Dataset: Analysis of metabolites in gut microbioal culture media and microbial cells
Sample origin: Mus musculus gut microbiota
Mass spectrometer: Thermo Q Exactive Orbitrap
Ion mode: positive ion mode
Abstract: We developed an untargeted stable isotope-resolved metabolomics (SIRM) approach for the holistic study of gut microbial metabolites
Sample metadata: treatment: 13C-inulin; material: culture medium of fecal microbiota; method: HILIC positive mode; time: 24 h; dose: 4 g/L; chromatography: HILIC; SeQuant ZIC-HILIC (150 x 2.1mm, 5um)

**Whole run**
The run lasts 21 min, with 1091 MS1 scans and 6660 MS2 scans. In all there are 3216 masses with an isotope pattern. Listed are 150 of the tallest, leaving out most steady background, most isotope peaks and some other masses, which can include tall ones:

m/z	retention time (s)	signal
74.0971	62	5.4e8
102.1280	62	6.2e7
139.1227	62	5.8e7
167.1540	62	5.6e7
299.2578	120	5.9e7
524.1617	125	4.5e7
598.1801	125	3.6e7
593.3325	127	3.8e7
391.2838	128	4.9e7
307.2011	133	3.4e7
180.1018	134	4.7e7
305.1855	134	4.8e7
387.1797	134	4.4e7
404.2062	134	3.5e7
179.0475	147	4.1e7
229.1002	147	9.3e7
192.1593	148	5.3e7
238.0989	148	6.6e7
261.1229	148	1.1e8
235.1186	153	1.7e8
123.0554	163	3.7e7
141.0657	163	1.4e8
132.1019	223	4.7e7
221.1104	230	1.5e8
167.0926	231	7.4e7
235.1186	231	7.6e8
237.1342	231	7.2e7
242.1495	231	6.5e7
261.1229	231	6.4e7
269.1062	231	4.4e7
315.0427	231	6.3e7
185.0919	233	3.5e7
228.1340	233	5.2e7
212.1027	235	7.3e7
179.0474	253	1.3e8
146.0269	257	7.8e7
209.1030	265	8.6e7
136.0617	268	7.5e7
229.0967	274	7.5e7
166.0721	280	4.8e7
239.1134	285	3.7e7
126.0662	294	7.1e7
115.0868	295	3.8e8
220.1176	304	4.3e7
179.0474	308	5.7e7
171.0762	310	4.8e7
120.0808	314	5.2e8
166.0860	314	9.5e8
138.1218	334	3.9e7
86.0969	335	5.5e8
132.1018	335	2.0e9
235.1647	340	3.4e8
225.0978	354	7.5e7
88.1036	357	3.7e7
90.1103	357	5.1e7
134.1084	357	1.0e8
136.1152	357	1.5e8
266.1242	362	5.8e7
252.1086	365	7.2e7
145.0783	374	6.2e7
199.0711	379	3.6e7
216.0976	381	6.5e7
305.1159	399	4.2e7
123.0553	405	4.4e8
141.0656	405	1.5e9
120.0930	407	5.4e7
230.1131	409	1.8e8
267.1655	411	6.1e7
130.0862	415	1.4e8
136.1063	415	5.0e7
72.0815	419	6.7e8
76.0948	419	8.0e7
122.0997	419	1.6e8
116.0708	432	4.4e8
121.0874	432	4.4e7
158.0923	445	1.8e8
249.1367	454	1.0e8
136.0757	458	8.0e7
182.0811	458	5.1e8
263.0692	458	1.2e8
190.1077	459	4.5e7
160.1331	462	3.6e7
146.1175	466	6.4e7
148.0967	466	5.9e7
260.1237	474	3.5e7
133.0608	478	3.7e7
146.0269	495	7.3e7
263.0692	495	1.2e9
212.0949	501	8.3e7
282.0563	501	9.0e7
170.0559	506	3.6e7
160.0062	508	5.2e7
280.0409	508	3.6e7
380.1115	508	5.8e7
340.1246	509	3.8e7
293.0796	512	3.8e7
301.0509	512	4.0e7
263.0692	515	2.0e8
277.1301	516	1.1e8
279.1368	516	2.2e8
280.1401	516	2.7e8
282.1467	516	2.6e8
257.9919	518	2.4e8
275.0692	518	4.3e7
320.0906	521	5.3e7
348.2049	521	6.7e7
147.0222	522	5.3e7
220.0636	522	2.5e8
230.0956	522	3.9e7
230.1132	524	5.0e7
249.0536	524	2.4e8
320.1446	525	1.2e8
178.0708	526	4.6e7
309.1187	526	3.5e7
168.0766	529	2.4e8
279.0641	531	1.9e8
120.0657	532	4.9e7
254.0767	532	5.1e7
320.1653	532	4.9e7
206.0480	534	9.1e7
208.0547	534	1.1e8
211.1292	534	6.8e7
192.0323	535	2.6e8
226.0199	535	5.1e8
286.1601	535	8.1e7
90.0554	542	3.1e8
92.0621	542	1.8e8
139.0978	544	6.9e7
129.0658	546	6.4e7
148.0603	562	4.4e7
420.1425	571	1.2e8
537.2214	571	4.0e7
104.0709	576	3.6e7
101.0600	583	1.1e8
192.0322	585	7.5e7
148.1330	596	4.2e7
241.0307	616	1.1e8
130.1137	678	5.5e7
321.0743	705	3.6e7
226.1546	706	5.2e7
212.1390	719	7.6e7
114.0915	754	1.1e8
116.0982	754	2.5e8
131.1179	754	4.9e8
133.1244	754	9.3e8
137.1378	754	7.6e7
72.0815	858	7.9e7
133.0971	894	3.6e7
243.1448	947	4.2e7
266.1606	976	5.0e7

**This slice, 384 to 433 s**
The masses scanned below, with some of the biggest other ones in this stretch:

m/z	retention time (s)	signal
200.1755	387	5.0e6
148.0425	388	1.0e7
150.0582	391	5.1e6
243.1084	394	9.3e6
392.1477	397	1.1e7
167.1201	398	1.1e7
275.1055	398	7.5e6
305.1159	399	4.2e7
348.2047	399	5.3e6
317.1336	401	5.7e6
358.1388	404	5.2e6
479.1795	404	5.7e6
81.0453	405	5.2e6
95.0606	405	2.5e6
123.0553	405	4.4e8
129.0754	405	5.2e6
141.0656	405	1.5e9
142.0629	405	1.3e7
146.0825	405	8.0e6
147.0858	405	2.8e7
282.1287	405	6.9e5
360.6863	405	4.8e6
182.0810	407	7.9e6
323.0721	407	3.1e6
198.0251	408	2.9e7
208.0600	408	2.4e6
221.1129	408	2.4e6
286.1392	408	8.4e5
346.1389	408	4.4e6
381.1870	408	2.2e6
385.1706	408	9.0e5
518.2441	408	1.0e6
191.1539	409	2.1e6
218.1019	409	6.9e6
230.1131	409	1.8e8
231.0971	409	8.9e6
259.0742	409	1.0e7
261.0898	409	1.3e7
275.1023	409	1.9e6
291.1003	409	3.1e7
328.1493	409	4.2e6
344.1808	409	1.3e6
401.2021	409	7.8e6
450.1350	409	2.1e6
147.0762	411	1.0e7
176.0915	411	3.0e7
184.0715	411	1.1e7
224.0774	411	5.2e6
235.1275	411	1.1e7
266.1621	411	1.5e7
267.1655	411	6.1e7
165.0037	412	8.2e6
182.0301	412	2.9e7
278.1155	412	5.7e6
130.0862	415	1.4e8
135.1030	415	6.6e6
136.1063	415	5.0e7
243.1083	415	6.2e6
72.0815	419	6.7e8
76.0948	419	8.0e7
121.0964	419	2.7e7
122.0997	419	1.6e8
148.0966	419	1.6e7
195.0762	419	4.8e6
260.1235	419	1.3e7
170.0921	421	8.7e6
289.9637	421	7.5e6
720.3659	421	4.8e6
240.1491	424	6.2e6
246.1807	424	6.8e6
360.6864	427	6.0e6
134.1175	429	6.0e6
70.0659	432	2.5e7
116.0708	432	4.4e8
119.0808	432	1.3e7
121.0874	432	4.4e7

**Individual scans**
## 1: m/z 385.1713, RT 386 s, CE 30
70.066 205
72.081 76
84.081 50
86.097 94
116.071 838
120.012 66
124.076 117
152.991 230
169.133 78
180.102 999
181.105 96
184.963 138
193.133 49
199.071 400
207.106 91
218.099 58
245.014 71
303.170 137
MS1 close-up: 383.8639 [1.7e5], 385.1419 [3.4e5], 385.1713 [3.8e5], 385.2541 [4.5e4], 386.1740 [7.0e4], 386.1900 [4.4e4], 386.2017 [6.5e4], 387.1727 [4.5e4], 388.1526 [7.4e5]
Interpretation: Best ion formula, uncertain: C16H25N4O7+. The spectrum may be mixed.
Peak assignments:
199.071 = C8H11N2O4+
193.133 = C11H17N2O+
180.102 = C10H14NO2+
169.133 = C9H17N2O+
124.076 = C7H10NO+
116.071 = C5H10NO2+
86.097 = C5H12N+
84.081 = C5H10N+
72.081 = C4H10N+
70.066 = C4H8N+

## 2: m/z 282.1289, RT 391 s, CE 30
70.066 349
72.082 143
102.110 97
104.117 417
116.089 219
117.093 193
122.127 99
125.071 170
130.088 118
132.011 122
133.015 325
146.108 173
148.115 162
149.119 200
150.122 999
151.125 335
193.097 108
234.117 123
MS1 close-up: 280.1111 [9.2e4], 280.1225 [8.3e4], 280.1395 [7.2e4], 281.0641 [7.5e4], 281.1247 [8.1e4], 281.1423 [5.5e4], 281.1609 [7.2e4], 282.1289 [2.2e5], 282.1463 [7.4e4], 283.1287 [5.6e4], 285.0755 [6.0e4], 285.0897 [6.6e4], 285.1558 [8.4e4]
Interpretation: Low-mass fragments fit 125.071 C6H9N2O+, 72.082 C4H10N+, 70.066 C4H8N+. Commonly read as 70.066 (proline immonium), though other structures fit. Formula: undetermined. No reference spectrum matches.

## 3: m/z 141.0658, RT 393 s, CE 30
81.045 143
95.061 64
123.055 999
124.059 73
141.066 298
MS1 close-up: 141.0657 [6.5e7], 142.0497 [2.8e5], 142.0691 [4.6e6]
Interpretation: Tentatively imidazole propionate, O=C(O)CCc1c[nH]cn1 (C6H8N2O2, [M+H]+).
Peak assignments:
141.066 = C6H9N2O2+ (precursor)
123.055 = C6H7N2O+ (H2O lost)
95.061 = C5H7N2+ (CH2O2 lost)
81.045 = C4H5N2+ (C2H4O2 lost)
Ranked candidates for C6H8N2O2 [M+H]+:
imidazole propionate, O=C(O)CCc1c[nH]cn1 0.53
2-(1,2-dihydropyrazin-2-yl)acetic acid, O=C(O)CC1C=NC=CN1 0.05
none of these 0.42

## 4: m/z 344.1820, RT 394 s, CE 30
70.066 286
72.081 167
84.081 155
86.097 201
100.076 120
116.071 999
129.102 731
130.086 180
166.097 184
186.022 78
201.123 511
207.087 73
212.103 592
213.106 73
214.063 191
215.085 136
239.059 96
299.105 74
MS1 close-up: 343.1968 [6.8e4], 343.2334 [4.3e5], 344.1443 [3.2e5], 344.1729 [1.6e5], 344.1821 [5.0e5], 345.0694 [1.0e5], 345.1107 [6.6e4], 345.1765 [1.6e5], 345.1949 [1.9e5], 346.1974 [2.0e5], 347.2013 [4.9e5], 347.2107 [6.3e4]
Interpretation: [M+H]+ of C15H25N3O6; a weak lead is Glu-Val-Pro, CC(C)C(NC(=O)C(N)CCC(=O)O)C(=O)N1CCCC1C(=O)O or something close to it. Class: Carboxylic acids and derivatives.
Peak assignments:
214.063 = C13H10O3+•
212.103 = C9H14N3O3+
207.087 = C8H15O6+
201.123 = C9H17N2O3+
166.097 = C8H12N3O+
130.086 = C6H12NO2+
129.102 = C6H13N2O+
116.071 = C5H10NO2+
100.076 = C5H10NO+
86.097 = C5H12N+
84.081 = C5H10N+
72.081 = C4H10N+
70.066 = C4H8N+
Ranked candidates for C15H25N3O6 [M+H]+:
Glu-Val-Pro, CC(C)C(NC(=O)C(N)CCC(=O)O)C(=O)N1CCCC1C(=O)O 0.19
none of these 0.81

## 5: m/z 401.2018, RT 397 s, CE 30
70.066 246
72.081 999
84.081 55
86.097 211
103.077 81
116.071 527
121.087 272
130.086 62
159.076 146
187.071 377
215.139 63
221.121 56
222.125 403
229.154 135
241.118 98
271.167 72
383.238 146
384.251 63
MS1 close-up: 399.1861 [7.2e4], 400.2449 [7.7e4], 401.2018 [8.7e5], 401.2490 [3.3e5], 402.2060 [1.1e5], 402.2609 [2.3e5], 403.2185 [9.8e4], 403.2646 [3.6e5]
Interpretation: Ion C17H29N4O7+, likely [M+H]+ of C17H28N4O7; structure open.
Peak assignments:
241.118 = C11H17N2O4+
229.154 = C11H21N2O3+
222.125 = C11H16N3O2+
215.139 = C10H19N2O3+
187.071 = C7H11N2O4+
159.076 = C6H11N2O3+
130.086 = C6H12NO2+
116.071 = C5H10NO2+
86.097 = C5H12N+
84.081 = C5H10N+
72.081 = C4H10N+
70.066 = C4H8N+

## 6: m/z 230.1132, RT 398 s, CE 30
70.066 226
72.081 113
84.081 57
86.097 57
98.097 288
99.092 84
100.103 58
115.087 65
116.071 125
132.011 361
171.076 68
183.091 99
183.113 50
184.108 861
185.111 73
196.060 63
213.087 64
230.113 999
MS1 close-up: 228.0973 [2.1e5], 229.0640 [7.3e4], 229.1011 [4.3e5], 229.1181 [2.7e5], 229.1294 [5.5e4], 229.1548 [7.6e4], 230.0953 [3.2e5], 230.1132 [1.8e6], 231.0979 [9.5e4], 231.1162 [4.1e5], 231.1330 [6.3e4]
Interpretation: Ion C9H16N3O4+, likely [M+H]+ of C9H15N3O4; structure open.
Peak assignments:
230.113 = C9H16N3O4+ (precursor)
213.087 = C9H13N2O4+ (NH3 lost)
184.108 = C8H14N3O2+ (CH2O2 lost)
171.076 = C7H11N2O3+ (C2H5NO lost)
116.071 = C5H10NO2+
115.087 = C5H11N2O+
99.092 = C5H11N2+
98.097 = C6H12N+
86.097 = C5H12N+
84.081 = C5H10N+
72.081 = C4H10N+
70.066 = C4H8N+

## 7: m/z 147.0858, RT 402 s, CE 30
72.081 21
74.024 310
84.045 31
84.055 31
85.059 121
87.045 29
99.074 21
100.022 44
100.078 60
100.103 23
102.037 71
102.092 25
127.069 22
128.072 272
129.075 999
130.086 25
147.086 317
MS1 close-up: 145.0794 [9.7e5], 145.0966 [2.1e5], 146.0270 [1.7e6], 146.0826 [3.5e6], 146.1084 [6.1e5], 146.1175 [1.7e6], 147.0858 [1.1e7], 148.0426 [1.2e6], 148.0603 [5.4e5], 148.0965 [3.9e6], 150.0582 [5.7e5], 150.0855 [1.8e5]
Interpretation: Losses from the precursor: H2O to 129.075. Formula: undetermined. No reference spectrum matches.

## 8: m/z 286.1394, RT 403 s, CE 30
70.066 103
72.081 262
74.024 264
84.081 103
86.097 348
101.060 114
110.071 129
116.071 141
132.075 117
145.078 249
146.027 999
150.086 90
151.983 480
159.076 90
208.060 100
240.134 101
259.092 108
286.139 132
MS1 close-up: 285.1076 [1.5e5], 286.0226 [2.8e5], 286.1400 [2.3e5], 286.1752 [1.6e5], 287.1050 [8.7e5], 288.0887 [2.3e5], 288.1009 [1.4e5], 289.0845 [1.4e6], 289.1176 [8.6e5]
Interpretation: Low-mass fragments fit 159.076 C6H11N2O3+, 116.071 C5H10NO2+, 110.071 C5H8N3+, 101.060 C5H9O2+, 86.097 C5H12N+, 84.081 C5H10N+, 74.024 C2H4NO2+, 72.081 C4H10N+, 70.066 C4H8N+. Commonly read as 86.097 (leucine or isoleucine immonium), though other structures fit. Formula: undetermined. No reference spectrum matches. The spectrum may be mixed.

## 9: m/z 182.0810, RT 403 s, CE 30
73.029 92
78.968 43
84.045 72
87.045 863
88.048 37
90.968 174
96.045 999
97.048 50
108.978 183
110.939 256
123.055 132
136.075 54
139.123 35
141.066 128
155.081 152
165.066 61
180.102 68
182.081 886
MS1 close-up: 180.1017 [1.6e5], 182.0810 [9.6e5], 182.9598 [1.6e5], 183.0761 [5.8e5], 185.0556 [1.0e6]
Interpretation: The ion is C9H12NO3+.
Peak assignments:
182.081 = C9H12NO3+ (precursor)
136.075 = C8H10NO+ (CH2O2 lost)
96.045 = C5H6NO+ (C4H6O2 lost)
87.045 = C4H7O2+ (C5H5NO lost)
84.045 = C4H6NO+ (C5H6O2 lost)
73.029 = C3H5O2+

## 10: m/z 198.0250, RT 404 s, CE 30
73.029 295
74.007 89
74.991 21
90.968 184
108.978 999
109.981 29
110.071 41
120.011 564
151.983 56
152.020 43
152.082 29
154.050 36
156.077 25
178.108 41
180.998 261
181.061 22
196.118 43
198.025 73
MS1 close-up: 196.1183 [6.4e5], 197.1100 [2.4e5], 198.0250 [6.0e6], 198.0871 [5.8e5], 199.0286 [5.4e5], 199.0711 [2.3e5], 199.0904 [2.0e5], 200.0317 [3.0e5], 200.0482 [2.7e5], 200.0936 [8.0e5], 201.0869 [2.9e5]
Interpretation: Ion C5H12NO3S2+, likely [M+H]+ of C5H11NO3S2; structure open. Class: Carboxylic acids and derivatives.
Peak assignments:
198.025 = C5H12NO3S2+ (precursor)
180.998 = C5H9O3S2+ (NH3 lost)
152.020 = C4H10NOS2+ (CH2O2 lost)
151.983 = C3H6NO2S2+ (C2H6O lost)
120.011 = C3H6NO2S+ (C2H6OS lost)
108.978 = C2H5OS2+ (C3H7NO2 lost)
90.968 = C2H3S2+
74.007 = C2H4NS+
73.029 = C3H5O2+
Ranked candidates for C5H11NO3S2 [M+H]+:
S-(2-Hydroxyethylmercapto)-cysteine, NC(CSSCCO)C(=O)O 0.48
CC(O)SSCC(N)C(=O)O (in silico) 0.03
none of these 0.49

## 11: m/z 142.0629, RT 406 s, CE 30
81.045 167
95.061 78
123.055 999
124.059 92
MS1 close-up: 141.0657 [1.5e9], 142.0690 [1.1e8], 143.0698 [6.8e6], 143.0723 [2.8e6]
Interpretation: Best ion formula, uncertain: C8H9NNa+. This ion alone may not settle the call. Some main peaks are unassigned, so the spectrum may be mixed. The spectrum may be mixed.

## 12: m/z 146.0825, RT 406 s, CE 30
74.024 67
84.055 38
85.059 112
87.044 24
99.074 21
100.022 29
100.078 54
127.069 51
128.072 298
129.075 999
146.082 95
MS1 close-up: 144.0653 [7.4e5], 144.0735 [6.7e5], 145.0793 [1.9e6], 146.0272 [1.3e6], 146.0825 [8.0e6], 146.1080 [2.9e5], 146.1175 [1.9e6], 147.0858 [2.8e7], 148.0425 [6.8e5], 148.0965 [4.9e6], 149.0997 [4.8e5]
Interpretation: Losses from the precursor: H2O to 128.072. Low-mass fragments fit 74.024 C2H4NO2+. Formula: undetermined. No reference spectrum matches.

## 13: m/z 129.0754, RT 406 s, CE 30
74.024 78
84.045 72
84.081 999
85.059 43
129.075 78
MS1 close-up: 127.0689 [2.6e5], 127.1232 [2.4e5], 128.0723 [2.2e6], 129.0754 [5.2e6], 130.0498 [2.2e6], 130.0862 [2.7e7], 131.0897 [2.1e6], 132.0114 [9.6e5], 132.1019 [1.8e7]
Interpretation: Formula: undetermined. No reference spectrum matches.

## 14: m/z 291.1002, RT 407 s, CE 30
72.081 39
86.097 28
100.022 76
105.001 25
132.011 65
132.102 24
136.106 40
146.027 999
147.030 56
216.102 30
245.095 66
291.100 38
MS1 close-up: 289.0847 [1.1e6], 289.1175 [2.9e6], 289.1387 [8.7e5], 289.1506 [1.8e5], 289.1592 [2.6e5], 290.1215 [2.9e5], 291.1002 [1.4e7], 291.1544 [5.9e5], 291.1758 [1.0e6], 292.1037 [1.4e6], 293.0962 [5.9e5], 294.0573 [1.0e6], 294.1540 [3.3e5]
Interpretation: Ion C11H19N2O5S+, likely [M+H]+ of C11H18N2O5S; structure open. Class: Carboxylic acids and derivatives.
Peak assignments:
291.100 = C11H19N2O5S+ (precursor)
245.095 = C10H17N2O3S+ (CH2O2 lost)
146.027 = C5H8NO2S+
132.011 = C4H6NO2S+
100.022 = C4H6NS+
Ranked candidates for C11H18N2O5S [M+H]+:
CC(C)C(NC(=O)C1CSCC(C(=O)O)N1)C(=O)O (in silico) 0.09
CC(C)C(NC(=O)C1(C)NC(C(=O)O)CS1)C(=O)O (in silico) 0.08
none of these 0.83

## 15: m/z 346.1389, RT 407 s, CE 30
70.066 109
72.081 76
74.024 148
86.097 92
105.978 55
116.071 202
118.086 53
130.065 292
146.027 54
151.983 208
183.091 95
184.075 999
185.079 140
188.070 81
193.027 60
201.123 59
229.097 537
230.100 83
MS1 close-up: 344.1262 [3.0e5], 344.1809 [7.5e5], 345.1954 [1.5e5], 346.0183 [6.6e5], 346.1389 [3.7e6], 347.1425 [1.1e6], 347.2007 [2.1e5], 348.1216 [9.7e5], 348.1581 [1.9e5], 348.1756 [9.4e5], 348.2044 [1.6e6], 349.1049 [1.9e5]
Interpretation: Tentative formulas, best first: C17H20N3O5+, score 0.70; C13H26NNaO6P+, score 0.11. Top candidate: [M+H]+ of C17H19N3O5. If C17H20N3O5+: assigned ions: 229.097 C13H13N2O2+, 188.070 C11H10NO2+, 184.075 C12H10NO+, 183.091 C12H11N2+, 130.065 C9H8N+, 118.086 C5H12NO2+, 116.071 C5H10NO2+, 105.978 CNO5+, 86.097 C5H12N+, 74.024 C2H4NO2+, 72.081 C4H10N+, 70.066 C4H8N+. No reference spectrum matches.

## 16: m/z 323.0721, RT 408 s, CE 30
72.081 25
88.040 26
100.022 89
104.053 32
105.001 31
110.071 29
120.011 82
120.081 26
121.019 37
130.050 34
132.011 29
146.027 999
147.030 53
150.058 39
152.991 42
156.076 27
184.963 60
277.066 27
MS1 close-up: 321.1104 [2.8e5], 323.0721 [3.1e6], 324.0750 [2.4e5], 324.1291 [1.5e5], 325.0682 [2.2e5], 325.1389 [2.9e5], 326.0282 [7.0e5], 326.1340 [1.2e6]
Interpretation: Tentative formulas, best first: C11H19N2O5S2+, score 0.36. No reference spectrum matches.

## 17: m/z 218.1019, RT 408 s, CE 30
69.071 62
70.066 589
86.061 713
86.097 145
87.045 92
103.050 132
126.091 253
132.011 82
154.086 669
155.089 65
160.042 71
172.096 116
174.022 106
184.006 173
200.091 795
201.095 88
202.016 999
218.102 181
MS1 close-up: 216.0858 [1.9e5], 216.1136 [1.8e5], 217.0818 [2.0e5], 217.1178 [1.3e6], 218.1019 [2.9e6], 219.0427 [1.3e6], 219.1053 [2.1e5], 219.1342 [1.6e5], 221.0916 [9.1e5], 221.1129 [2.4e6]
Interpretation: Ion C9H16NO5+, likely [M+H]+ of C9H15NO5; structure open.
Peak assignments:
218.102 = C9H16NO5+ (precursor)
200.091 = C9H14NO4+ (H2O lost)
172.096 = C8H14NO3+ (CH2O2 lost)
154.086 = C8H12NO2+ (CH2O2 + H2O lost)
126.091 = C7H12NO+ (C2H4O4 lost)
87.045 = C4H7O2+
86.097 = C5H12N+
86.061 = C4H8NO+
70.066 = C4H8N+
69.071 = C5H9+

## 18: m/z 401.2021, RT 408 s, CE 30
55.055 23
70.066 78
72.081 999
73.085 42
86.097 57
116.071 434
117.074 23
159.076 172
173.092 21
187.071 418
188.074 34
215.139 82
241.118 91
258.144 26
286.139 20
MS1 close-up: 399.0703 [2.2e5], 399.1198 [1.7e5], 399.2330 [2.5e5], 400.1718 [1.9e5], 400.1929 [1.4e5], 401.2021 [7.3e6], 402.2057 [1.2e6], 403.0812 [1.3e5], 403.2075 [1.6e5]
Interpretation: Ion C17H29N4O7+, likely [M+H]+ of C17H28N4O7; structure open.
Peak assignments:
241.118 = C11H17N2O4+
215.139 = C10H19N2O3+
187.071 = C7H11N2O4+
159.076 = C6H11N2O3+
116.071 = C5H10NO2+
86.097 = C5H12N+
72.081 = C4H10N+
70.066 = C4H8N+

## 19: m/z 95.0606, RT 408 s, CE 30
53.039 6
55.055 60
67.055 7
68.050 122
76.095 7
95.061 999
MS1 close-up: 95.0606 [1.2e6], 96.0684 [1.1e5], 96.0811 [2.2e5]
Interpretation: Ion C5H7N2+, likely [M+H]+ of C5H6N2; structure open.
Peak assignments:
95.061 = C5H7N2+ (precursor)
68.050 = C4H6N+ (HCN lost)
55.055 = C4H7+ (CN2 lost)
53.039 = C4H5+ (CH2N2 lost)
Ranked candidates for C5H6N2 [M+H]+:
3-Pyridinamine, Nc1cccnc1 0.37
2-methylpyrazine, Cc1cnccn1 0.14
none of these 0.49

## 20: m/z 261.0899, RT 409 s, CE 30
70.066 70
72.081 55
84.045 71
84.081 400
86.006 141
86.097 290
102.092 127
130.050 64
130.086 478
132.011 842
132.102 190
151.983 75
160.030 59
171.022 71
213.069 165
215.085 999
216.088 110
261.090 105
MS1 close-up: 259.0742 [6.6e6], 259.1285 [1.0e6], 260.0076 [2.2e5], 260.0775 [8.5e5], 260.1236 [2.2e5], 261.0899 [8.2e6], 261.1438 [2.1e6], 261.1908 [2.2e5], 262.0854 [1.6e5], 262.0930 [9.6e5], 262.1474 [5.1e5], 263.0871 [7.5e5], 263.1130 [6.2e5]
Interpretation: Ion C10H17N2O4S+, likely [M+H]+ of C10H16N2O4S; structure open.
Peak assignments:
261.090 = C10H17N2O4S+ (precursor)
215.085 = C9H15N2O2S+ (CH2O2 lost)
213.069 = C9H13N2O2S+ (CH4O2 lost)
171.022 = C6H7N2O2S+ (C4H10O2 lost)
132.102 = C6H14NO2+
132.011 = C4H6NO2S+
130.086 = C6H12NO2+
130.050 = C5H8NO3+
102.092 = C5H12NO+
86.097 = C5H12N+
86.006 = C3H4NS+
84.081 = C5H10N+
84.045 = C4H6NO+
72.081 = C4H10N+
70.066 = C4H8N+

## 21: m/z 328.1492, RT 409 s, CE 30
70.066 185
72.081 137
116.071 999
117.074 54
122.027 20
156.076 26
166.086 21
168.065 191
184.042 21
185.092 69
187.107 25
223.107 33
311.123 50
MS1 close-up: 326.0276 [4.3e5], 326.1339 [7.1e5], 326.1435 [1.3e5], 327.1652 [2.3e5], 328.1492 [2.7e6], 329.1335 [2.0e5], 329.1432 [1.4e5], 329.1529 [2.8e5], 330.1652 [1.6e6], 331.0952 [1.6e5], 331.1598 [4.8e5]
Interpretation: Tentative formulas, best first: C14H22N3O6+, score 0.68. Top candidate: [M+H]+ of C14H21N3O6. If C14H22N3O6+: assigned product ions: 185.092 C8H13N2O3+, 168.065 C8H10NO3+, 116.071 C5H10NO2+, 72.081 C4H10N+, 70.066 C4H8N+. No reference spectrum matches.

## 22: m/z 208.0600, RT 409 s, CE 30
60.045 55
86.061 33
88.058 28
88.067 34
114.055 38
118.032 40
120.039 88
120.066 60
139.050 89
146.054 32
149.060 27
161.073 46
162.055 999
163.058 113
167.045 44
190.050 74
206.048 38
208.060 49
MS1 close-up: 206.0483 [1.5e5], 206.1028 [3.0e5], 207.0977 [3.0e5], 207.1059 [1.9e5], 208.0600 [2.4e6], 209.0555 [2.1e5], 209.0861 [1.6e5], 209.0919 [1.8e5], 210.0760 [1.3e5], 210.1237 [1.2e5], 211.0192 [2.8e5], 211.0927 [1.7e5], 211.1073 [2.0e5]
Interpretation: Best ion formula, uncertain: C10H10NO4+.
Peak assignments:
208.060 = C10H10NO4+ (precursor)
190.050 = C10H8NO3+ (H2O lost)
162.055 = C9H8NO2+ (CH2O2 lost)
60.045 = C2H6NO+

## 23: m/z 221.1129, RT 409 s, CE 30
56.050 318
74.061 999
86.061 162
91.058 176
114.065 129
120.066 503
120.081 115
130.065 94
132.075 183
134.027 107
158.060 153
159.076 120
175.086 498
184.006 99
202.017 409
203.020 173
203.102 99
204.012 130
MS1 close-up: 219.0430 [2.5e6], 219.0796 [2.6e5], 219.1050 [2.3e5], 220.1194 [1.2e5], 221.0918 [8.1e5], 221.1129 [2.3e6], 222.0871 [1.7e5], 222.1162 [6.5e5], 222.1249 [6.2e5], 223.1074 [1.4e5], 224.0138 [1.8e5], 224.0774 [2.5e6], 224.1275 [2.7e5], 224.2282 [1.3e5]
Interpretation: Low-mass fragments fit 159.076 C6H11N2O3+, 120.066 C4H10NO3+, 86.061 C4H8NO+, 74.061 C3H8NO+. Formula: undetermined. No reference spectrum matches.

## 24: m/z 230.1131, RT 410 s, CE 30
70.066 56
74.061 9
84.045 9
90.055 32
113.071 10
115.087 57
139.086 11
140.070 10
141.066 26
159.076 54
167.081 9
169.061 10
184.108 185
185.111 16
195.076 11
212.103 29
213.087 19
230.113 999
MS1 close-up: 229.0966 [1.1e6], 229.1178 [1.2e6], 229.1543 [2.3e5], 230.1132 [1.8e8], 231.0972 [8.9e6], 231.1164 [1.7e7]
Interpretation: The ion is C9H16N3O4+.
Peak assignments:
230.113 = C9H16N3O4+ (precursor)
213.087 = C9H13N2O4+ (NH3 lost)
212.103 = C9H14N3O3+ (H2O lost)
195.076 = C9H11N2O3+ (H2O + NH3 lost)
184.108 = C8H14N3O2+ (CH2O2 lost)
169.061 = C7H9N2O3+ (C2H7NO lost)
167.081 = C8H11N2O2+ (CH5NO2 lost)
159.076 = C6H11N2O3+ (C3H5NO lost)
141.066 = C6H9N2O2+ (C3H7NO2 lost)
140.070 = C7H10NO2+ (C2H6N2O2 lost)
139.086 = C7H11N2O+ (C2H5NO3 lost)
115.087 = C5H11N2O+
113.071 = C5H9N2O+
90.055 = C3H8NO2+
84.045 = C4H6NO+
74.061 = C3H8NO+
70.066 = C4H8N+

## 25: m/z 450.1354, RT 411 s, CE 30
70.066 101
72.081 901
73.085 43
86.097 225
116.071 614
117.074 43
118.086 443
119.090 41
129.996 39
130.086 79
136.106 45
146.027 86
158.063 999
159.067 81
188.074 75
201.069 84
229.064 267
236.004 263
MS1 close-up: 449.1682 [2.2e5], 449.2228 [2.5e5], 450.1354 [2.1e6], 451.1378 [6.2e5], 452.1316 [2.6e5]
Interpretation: Low-mass fragments fit 130.086 C6H12NO2+, 118.086 C5H12NO2+, 116.071 C5H10NO2+, 86.097 C5H12N+, 72.081 C4H10N+, 70.066 C4H8N+. Commonly read as 86.097 (leucine or isoleucine immonium), though other structures fit. Tentative formulas, best first: C17H28N3O7S2+, score 0.29. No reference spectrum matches.

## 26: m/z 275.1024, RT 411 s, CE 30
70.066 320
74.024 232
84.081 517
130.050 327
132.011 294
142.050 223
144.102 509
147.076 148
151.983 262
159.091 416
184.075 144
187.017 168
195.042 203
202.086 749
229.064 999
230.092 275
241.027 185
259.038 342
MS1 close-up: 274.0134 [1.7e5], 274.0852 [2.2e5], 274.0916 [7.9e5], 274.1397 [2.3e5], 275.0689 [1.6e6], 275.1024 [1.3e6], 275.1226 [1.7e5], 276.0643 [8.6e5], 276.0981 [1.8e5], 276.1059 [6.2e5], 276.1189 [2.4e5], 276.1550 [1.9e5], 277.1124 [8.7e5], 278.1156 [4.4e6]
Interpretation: Low-mass fragments fit 159.091 C10H11N2+, 142.050 C6H8NO3+, 130.050 C5H8NO3+, 84.081 C5H10N+, 74.024 C2H4NO2+, 70.066 C4H8N+. Commonly read as 159.091 (tryptophan immonium), 84.081 (lysine or pipecolate immonium), 70.066 (proline immonium), though other structures fit. Formula: undetermined. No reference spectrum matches. The spectrum may be mixed.

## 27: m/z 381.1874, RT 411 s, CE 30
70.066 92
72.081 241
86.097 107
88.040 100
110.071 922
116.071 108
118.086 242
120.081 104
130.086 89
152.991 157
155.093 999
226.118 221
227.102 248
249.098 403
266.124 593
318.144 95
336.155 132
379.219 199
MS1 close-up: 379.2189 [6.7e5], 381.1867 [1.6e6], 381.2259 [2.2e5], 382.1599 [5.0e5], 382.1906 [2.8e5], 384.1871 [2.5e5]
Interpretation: Ion C16H25N6O5+, likely [M+H]+ of C16H24N6O5; structure open. Class: Carboxylic acids and derivatives.
Peak assignments:
266.124 = C11H16N5O3+
249.098 = C11H13N4O3+
227.102 = C10H15N2O4+
226.118 = C10H16N3O3+
155.093 = C6H11N4O+
130.086 = C6H12NO2+
120.081 = C8H10N+
118.086 = C5H12NO2+
116.071 = C5H10NO2+
110.071 = C5H8N3+
88.040 = C3H6NO2+
86.097 = C5H12N+
72.081 = C4H10N+
70.066 = C4H8N+
Ranked candidates for C16H24N6O5 [M+H]+:
NC(=O)CCC(NC(=O)C(N)Cc1cnc[nH]1)C(=O)N1CCCC1C(=O)O 0.43
none of these 0.57

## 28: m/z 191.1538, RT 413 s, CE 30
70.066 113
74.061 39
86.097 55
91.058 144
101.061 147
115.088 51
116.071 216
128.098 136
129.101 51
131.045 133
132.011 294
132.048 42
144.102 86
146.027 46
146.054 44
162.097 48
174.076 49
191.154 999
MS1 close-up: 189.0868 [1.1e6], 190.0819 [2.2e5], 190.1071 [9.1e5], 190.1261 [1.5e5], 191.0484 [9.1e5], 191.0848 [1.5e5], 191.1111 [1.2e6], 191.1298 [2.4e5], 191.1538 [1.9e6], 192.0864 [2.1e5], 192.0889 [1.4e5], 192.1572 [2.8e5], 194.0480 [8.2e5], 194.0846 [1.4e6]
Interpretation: Low-mass fragments fit 86.097 C5H12N+, 70.066 C4H8N+. Commonly read as 86.097 (leucine or isoleucine immonium), 70.066 (proline immonium), though other structures fit. Formula: undetermined. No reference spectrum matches. The spectrum may be mixed.

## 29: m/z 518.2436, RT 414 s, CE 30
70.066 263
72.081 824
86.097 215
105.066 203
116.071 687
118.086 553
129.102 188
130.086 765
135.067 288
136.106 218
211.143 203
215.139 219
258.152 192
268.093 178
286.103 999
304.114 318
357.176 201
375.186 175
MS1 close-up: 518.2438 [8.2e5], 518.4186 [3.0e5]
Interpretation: Low-mass fragments fit 135.067 C6H7N4+, 130.086 C6H12NO2+, 129.102 C6H13N2O+, 118.086 C5H12NO2+, 116.071 C5H10NO2+, 105.066 C3H9N2O2+, 86.097 C5H12N+, 72.081 C4H10N+, 70.066 C4H8N+. Commonly read as 86.097 (leucine or isoleucine immonium), 70.066 (proline immonium), though other structures fit. Formula: undetermined. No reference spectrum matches.

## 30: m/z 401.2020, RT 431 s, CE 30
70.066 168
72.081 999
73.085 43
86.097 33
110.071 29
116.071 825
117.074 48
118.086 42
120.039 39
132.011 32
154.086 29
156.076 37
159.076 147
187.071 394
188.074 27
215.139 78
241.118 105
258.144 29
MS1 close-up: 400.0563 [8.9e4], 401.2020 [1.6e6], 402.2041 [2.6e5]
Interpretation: Ion C17H29N4O7+, likely [M+H]+ of C17H28N4O7; structure open.
Peak assignments:
241.118 = C11H17N2O4+
215.139 = C10H19N2O3+
187.071 = C7H11N2O4+
159.076 = C6H11N2O3+
118.086 = C5H12NO2+
116.071 = C5H10NO2+
72.081 = C4H10N+
70.066 = C4H8N+

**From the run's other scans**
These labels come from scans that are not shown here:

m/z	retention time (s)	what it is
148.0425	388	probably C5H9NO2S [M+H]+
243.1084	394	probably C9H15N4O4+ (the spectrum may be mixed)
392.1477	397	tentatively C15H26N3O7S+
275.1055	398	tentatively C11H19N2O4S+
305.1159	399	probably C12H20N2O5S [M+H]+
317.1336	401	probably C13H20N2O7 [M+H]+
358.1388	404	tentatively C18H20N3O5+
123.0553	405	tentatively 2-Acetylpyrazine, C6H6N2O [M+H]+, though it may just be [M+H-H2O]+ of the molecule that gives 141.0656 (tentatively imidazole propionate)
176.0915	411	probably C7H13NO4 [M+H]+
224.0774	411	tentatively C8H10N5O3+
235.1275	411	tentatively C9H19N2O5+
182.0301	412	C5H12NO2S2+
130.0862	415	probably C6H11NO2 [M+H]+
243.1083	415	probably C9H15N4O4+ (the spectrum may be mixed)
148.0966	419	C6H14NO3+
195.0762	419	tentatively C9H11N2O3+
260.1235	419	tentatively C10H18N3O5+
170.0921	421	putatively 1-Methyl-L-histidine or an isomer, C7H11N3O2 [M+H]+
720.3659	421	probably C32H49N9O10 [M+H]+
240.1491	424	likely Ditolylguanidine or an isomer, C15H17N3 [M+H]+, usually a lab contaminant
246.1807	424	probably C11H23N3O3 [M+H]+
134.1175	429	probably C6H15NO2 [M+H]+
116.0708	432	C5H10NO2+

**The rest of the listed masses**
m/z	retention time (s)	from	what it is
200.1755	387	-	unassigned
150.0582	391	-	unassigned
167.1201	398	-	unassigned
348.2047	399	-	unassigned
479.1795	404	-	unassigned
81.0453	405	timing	probably an in-source fragment of the molecule that gives 141.0656 (tentatively imidazole propionate)
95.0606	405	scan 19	probably C5H6N2 [M+H]+
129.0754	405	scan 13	unassigned
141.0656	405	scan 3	tentatively imidazole propionate, C6H8N2O2 [M+H]+
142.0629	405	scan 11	tentatively C8H9NNa+ (the spectrum may be mixed)
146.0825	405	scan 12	unassigned
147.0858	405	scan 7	unassigned
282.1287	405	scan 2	unassigned
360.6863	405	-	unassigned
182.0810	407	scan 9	C9H12NO3+
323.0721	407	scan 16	unassigned
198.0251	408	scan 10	probably C5H11NO3S2 [M+H]+
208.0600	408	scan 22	tentatively C10H10NO4+
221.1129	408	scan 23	unassigned
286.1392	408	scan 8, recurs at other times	unassigned (perhaps background, or a peak's tail)
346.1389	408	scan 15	unassigned
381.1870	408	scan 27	probably C16H24N6O5 [M+H]+
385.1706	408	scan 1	tentatively C16H25N4O7+ (the spectrum may be mixed)
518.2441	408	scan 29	unassigned
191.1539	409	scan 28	unassigned
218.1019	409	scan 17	probably C9H15NO5 [M+H]+
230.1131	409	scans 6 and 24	probably C9H15N3O4 [M+H]+
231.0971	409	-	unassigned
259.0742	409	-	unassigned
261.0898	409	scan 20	probably C10H16N2O4S [M+H]+
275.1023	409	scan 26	unassigned
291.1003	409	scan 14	probably C11H18N2O5S [M+H]+
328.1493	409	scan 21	unassigned
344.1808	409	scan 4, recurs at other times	tentatively Glu-Val-Pro or an isomer, C15H25N3O6 [M+H]+ (perhaps background, or a peak's tail)
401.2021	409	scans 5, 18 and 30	probably C17H28N4O7 [M+H]+
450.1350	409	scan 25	unassigned
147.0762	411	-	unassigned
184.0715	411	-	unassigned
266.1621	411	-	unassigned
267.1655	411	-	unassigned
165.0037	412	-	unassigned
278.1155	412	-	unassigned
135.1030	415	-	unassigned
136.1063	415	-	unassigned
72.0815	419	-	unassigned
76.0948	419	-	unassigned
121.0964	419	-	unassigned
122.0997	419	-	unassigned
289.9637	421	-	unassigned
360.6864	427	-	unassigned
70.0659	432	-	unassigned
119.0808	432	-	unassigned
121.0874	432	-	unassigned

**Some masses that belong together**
- At 405 s, 2 masses probably come from one molecule, tentatively imidazole propionate (C6H8N2O2): 141.0656 [M+H]+ and 81.0453 fragment.